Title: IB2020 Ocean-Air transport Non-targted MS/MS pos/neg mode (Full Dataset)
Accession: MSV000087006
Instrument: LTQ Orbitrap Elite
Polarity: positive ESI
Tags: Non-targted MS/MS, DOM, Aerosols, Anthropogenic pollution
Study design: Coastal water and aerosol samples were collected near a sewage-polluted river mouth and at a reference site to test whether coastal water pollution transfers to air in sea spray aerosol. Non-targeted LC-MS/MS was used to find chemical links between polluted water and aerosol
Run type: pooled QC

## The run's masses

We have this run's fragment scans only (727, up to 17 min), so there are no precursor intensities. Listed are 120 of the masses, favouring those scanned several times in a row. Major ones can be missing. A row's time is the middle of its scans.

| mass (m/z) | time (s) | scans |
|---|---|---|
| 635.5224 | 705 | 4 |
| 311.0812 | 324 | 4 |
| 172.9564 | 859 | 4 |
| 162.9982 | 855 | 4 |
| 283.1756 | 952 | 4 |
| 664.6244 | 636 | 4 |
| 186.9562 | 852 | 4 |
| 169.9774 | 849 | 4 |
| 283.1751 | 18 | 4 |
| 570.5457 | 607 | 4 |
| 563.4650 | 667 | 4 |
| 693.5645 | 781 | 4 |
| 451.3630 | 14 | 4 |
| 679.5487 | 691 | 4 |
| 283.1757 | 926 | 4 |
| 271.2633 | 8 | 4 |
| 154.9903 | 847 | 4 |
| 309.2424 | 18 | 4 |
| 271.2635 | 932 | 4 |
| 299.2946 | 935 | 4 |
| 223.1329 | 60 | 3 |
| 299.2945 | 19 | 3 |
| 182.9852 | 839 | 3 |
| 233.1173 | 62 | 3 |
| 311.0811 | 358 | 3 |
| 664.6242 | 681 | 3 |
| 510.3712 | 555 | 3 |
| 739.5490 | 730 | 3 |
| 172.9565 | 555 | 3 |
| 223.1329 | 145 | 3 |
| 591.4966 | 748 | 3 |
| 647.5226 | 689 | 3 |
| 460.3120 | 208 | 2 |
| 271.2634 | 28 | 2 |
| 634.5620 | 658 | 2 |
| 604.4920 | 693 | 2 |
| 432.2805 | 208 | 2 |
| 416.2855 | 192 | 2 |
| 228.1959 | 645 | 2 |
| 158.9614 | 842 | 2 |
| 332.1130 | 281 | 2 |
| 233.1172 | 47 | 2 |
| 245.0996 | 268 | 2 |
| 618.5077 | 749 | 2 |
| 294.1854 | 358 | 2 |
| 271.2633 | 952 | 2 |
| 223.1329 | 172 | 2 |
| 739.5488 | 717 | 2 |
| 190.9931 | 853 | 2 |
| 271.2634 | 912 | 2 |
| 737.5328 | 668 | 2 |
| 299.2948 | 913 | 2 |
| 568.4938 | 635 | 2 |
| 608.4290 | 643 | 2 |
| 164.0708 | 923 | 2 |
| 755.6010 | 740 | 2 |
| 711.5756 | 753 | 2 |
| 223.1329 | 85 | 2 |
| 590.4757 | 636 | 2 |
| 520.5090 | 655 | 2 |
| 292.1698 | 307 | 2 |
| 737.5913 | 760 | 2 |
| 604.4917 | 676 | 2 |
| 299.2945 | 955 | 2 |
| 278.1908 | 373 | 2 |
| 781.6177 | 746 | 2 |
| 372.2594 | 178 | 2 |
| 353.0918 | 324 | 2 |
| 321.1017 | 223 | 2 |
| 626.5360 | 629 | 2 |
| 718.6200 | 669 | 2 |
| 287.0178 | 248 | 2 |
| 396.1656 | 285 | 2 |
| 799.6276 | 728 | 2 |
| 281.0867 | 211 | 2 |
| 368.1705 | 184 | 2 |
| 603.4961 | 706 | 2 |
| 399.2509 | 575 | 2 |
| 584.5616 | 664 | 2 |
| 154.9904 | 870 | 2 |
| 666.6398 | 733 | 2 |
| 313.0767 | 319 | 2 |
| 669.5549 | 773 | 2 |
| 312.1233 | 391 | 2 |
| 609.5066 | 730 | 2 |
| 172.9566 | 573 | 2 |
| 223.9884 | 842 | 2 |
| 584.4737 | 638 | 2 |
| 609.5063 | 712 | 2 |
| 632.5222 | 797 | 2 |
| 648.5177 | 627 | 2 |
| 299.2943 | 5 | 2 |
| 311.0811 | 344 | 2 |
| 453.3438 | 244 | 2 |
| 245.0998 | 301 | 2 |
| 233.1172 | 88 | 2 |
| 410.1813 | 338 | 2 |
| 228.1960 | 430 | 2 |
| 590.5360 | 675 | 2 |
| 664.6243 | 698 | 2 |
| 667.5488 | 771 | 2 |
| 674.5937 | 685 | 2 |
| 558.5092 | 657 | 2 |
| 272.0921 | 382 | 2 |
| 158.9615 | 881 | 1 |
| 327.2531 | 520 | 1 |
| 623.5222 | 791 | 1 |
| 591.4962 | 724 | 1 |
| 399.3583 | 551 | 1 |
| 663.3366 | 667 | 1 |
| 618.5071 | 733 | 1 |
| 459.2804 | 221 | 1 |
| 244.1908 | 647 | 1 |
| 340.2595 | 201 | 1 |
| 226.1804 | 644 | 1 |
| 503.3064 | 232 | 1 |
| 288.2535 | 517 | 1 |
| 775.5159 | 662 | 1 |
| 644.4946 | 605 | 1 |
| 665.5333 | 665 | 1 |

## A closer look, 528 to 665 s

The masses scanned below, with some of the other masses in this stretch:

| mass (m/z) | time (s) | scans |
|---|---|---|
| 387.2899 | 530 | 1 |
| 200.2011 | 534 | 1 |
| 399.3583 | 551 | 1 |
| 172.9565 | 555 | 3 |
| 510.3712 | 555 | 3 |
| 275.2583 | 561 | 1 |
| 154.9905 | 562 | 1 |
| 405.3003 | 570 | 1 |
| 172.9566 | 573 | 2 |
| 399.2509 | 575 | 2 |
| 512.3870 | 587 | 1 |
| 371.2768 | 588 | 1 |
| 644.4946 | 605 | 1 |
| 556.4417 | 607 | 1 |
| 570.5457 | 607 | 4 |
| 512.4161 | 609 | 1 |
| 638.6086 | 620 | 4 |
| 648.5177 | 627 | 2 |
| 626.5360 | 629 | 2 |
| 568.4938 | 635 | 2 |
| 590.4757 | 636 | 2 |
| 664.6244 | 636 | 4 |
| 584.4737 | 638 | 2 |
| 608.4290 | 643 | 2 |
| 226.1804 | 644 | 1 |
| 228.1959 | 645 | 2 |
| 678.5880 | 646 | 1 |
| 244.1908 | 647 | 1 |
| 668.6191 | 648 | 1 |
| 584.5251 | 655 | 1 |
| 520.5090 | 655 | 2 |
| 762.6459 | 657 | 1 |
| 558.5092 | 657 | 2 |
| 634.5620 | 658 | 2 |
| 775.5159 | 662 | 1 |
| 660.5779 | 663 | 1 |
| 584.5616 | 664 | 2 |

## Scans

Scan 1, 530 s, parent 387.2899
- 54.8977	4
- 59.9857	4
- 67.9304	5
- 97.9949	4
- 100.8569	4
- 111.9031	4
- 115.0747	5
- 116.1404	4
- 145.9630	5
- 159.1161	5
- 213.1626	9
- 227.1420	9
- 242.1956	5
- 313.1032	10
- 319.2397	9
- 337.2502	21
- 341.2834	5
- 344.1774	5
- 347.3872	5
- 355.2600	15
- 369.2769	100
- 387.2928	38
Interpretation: The ion is C25H39O3+.
Peak assignments:
369.2769 C25H37O2+
337.2502 C24H33O+
319.2397 C24H31+
227.1420 C16H19O+
213.1626 C16H21+
159.1161 C12H15+
115.0747 C6H11O2+

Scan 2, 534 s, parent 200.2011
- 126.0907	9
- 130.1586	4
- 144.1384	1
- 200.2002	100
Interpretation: Ion C12H26NO+, likely [M+H]+ of C12H25NO; structure open.

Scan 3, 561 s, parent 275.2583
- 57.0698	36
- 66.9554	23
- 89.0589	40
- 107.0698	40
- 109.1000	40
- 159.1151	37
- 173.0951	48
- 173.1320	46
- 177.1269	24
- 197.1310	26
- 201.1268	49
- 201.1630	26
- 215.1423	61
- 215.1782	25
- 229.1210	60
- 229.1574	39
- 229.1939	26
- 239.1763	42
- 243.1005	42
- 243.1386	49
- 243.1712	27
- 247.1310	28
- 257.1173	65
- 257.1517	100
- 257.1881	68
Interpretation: Tentative composition C16H35O3+. The call may need more than this one scan.

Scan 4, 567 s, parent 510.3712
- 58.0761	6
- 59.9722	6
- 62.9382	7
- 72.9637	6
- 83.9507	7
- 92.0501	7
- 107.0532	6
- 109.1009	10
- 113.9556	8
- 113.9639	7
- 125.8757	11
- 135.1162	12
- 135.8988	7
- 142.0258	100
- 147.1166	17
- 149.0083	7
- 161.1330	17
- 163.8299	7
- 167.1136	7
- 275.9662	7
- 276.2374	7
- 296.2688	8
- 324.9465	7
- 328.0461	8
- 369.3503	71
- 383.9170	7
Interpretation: Tentatively CC(C)CCCC(C)C1CCC2C3CC=C4CC(OP(=O)(O)OCCN)CCC4(C)C3CCC12C or a related isomer (C29H52NO4P, [M+H]+).
Peak assignments:
369.3503 C27H45+
147.1166 C11H15+
142.0258 C2H9NO4P+
135.1162 C10H15+
109.1009 C8H13+
Ranked candidates for C29H52NO4P [M+H]+:
0.15 CC(C)CCCC(C)C1CCC2C3CC=C4CC(OP(=O)(O)OCCN)CCC4(C)C3CCC12C
0.85 other

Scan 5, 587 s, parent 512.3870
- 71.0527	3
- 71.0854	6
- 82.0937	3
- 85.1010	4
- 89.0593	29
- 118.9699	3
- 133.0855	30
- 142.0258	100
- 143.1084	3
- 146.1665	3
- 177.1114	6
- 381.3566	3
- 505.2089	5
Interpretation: Fragments with one fitting formula: 133.0855 C6H13O3+, 89.0593 C4H9O2+, 71.0854 C5H11+. Commonly read as 133.0855 (polyethylene glycol unit), 89.0593 (polyethylene glycol unit), though other structures fit. Formula: undetermined. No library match.

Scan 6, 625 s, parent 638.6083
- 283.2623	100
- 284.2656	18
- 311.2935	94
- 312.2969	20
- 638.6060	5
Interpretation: Tentative composition C40H80NO4+.
Peak assignments:
638.6060 C40H80NO4+ (precursor)
311.2935 C20H39O2+
283.2623 C18H35O2+

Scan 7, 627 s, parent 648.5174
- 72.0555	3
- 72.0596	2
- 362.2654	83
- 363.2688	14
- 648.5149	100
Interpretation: Tentative composition C37H71NNaO6+.
Peak assignments:
648.5149 C37H71NNaO6+ (precursor)
362.2654 C20H37NNaO3+

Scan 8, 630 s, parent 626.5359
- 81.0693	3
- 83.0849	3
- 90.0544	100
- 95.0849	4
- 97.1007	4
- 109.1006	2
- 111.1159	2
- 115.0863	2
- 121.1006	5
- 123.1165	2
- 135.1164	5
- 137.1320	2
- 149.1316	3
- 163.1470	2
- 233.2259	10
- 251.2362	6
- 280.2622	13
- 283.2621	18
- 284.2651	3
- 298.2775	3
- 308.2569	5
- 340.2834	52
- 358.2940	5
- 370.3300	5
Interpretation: Tentative composition C37H72NO6+.
Peak assignments:
370.3300 C22H44NO3+
358.2940 C20H40NO4+
340.2834 C20H38NO3+
308.2569 C19H34NO2+
283.2621 C18H35O2+
280.2622 C18H34NO+
251.2362 C17H31O+
233.2259 C17H29+
135.1164 C10H15+
121.1006 C9H13+
97.1007 C7H13+
95.0849 C7H11+
90.0544 C3H8NO2+

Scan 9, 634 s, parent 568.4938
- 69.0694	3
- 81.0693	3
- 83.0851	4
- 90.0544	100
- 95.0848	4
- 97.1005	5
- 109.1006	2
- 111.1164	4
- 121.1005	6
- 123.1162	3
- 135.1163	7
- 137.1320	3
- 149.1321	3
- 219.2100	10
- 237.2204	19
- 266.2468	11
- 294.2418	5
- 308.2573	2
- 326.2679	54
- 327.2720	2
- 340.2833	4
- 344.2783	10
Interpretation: The ion is C34H66NO5+.
Peak assignments:
344.2783 C19H38NO4+
326.2679 C19H36NO3+
294.2418 C18H32NO2+
266.2468 C17H32NO+
237.2204 C16H29O+
219.2100 C16H27+
135.1163 C10H15+
121.1005 C9H13+
97.1005 C7H13+
90.0544 C3H8NO2+
83.0851 C6H11+

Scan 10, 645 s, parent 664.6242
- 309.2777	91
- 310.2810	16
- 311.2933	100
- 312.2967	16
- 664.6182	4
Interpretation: Ranked ion formulas (unconfirmed): C42H82NO4+ 0.86. If C42H82NO4+: fragment formulas: 311.2933 C20H39O2+, 309.2777 C20H37O2+. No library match.

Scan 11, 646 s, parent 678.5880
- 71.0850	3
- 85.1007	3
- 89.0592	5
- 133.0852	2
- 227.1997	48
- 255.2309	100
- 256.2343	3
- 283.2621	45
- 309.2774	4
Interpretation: Ranked ion formulas (unconfirmed): C38H80NO8+ 0.88. If C38H80NO8+: fragments: 309.2774 C20H37O2+, 283.2621 C18H35O2+, 255.2309 C16H31O2+, 227.1997 C14H27O2+. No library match.

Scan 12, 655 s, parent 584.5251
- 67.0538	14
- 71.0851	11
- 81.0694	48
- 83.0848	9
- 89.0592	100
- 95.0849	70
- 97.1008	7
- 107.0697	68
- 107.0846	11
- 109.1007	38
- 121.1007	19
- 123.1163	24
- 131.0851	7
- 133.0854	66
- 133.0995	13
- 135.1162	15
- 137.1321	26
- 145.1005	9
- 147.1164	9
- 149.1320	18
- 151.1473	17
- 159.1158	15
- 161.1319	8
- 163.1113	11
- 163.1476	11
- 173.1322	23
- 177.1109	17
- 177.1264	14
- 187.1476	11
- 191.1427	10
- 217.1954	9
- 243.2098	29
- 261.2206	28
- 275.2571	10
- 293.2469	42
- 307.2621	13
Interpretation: Tentative composition C35H70NO5+. The call may need more than this one scan.
Peak assignments:
307.2621 C20H35O2+
293.2469 C19H33O2+
275.2571 C16H35O3+
261.2206 C18H29O+
243.2098 C18H27+
191.1427 C13H19O+
187.1476 C14H19+
177.1264 C12H17O+
173.1322 C13H17+
163.1476 C12H19+
163.1113 C11H15O+
161.1319 C12H17+
159.1158 C12H15+
151.1473 C11H19+
149.1320 C11H17+
147.1164 C11H15+
145.1005 C11H13+
137.1321 C10H17+
135.1162 C10H15+
131.0851 C10H11+
123.1163 C9H15+
121.1007 C9H13+
109.1007 C8H13+
107.0846 C8H11+
107.0697 C4H11O3+
97.1008 C7H13+
95.0849 C7H11+
83.0848 C6H11+
81.0694 C6H9+
71.0851 C5H11+
67.0538 C5H7+

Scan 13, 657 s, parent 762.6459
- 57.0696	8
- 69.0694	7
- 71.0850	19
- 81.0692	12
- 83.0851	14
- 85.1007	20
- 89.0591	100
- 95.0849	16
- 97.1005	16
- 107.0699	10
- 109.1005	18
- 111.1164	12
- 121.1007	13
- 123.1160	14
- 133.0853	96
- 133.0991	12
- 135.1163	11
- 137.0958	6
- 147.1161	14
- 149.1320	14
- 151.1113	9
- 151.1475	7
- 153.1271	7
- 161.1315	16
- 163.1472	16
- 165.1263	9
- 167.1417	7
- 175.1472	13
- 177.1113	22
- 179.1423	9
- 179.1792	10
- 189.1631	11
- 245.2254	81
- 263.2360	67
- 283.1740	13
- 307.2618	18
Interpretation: Fragments with one fitting formula: 165.1263 C11H17O+, 163.1472 C12H19+, 161.1315 C12H17+, 153.1271 C10H17O+, 151.1475 C11H19+, 151.1113 C10H15O+, 149.1320 C11H17+, 147.1161 C11H15+, 137.0958 C9H13O+, 135.1163 C10H15+, 133.0853 C6H13O3+, 123.1160 C9H15+, 121.1007 C9H13+, 111.1164 C8H15+, 109.1005 C8H13+, 107.0699 C4H11O3+, 97.1005 C7H13+, 95.0849 C7H11+, 89.0591 C4H9O2+, 85.1007 C6H13+, 83.0851 C6H11+, 81.0692 C6H9+, 71.0850 C5H11+, 69.0694 C5H9+, 57.0696 C4H9+. Commonly read as 133.0853 (polyethylene glycol unit), 89.0591 (polyethylene glycol unit), though other structures fit. Formula: undetermined. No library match.

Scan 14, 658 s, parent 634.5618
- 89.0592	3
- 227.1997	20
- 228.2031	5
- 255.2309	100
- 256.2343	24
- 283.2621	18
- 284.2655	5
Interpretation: Tentative composition C36H76NO7+.
Peak assignments:
283.2621 C18H35O2+
255.2309 C16H31O2+
227.1997 C14H27O2+

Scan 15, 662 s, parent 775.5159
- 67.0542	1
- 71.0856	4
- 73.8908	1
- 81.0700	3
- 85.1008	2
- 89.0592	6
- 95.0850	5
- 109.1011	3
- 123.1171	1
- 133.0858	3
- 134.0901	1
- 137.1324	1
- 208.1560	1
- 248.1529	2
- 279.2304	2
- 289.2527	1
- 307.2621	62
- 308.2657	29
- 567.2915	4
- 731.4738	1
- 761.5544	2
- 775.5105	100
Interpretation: Fragments with one fitting formula: 109.1011 C8H13+, 95.0850 C7H11+, 89.0592 C4H9O2+, 71.0856 C5H11+. Formula: undetermined. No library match.

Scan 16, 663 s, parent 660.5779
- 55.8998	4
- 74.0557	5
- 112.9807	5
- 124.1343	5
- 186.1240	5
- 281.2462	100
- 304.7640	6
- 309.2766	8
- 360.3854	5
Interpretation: Ranked ion formulas (unconfirmed): C38H78NO7+ 0.65. If C38H78NO7+: peaks explained: 309.2766 C20H37O2+, 281.2462 C18H33O2+. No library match.

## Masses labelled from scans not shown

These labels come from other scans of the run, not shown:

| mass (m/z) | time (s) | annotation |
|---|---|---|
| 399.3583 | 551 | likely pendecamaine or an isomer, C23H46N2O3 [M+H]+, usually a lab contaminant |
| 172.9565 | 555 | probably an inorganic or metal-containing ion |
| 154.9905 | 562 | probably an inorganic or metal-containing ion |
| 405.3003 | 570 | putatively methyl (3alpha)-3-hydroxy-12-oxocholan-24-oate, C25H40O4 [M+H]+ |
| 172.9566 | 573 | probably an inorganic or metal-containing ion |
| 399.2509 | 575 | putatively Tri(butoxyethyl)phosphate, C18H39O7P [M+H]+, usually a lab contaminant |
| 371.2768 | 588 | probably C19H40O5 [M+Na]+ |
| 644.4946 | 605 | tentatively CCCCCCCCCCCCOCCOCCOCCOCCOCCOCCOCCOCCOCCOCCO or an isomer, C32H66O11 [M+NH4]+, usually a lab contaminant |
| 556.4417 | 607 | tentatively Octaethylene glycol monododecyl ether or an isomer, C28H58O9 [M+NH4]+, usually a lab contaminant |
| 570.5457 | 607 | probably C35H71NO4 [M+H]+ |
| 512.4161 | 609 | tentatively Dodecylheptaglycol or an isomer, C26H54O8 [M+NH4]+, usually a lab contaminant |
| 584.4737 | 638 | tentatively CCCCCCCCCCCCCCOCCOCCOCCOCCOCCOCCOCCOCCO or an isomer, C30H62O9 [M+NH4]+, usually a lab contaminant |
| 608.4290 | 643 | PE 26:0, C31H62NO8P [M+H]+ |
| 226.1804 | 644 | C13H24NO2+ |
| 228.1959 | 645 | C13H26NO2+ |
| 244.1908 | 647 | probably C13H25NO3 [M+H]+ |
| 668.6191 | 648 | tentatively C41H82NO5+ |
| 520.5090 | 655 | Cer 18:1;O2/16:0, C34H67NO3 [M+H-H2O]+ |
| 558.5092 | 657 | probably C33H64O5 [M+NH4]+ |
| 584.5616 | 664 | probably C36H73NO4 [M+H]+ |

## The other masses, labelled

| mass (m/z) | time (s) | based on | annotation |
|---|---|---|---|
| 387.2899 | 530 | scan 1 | C25H39O3+ |
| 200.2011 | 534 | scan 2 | probably C12H25NO [M+H]+ |
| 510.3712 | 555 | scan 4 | tentatively CC(C)CCCC(C)C1CCC2C3CC=C4CC(OP(=O)(O)OCCN)CCC4(C)C3CCC12C or an isomer, C29H52NO4P [M+H]+ |
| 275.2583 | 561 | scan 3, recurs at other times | tentatively C16H35O3+ (perhaps background, or a peak's tail) |
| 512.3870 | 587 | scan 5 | no label |
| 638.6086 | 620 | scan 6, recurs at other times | tentatively C40H80NO4+ (perhaps background, or a peak's tail) |
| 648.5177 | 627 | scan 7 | tentatively C37H71NNaO6+ |
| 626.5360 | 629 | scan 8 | tentatively C37H72NO6+ |
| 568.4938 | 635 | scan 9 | C34H66NO5+ |
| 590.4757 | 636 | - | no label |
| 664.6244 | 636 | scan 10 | no label |
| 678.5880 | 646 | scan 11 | no label |
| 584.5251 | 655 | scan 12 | tentatively C35H70NO5+ |
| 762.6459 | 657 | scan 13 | no label |
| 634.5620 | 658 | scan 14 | tentatively C36H76NO7+ |
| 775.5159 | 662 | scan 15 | no label |
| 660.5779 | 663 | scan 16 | no label |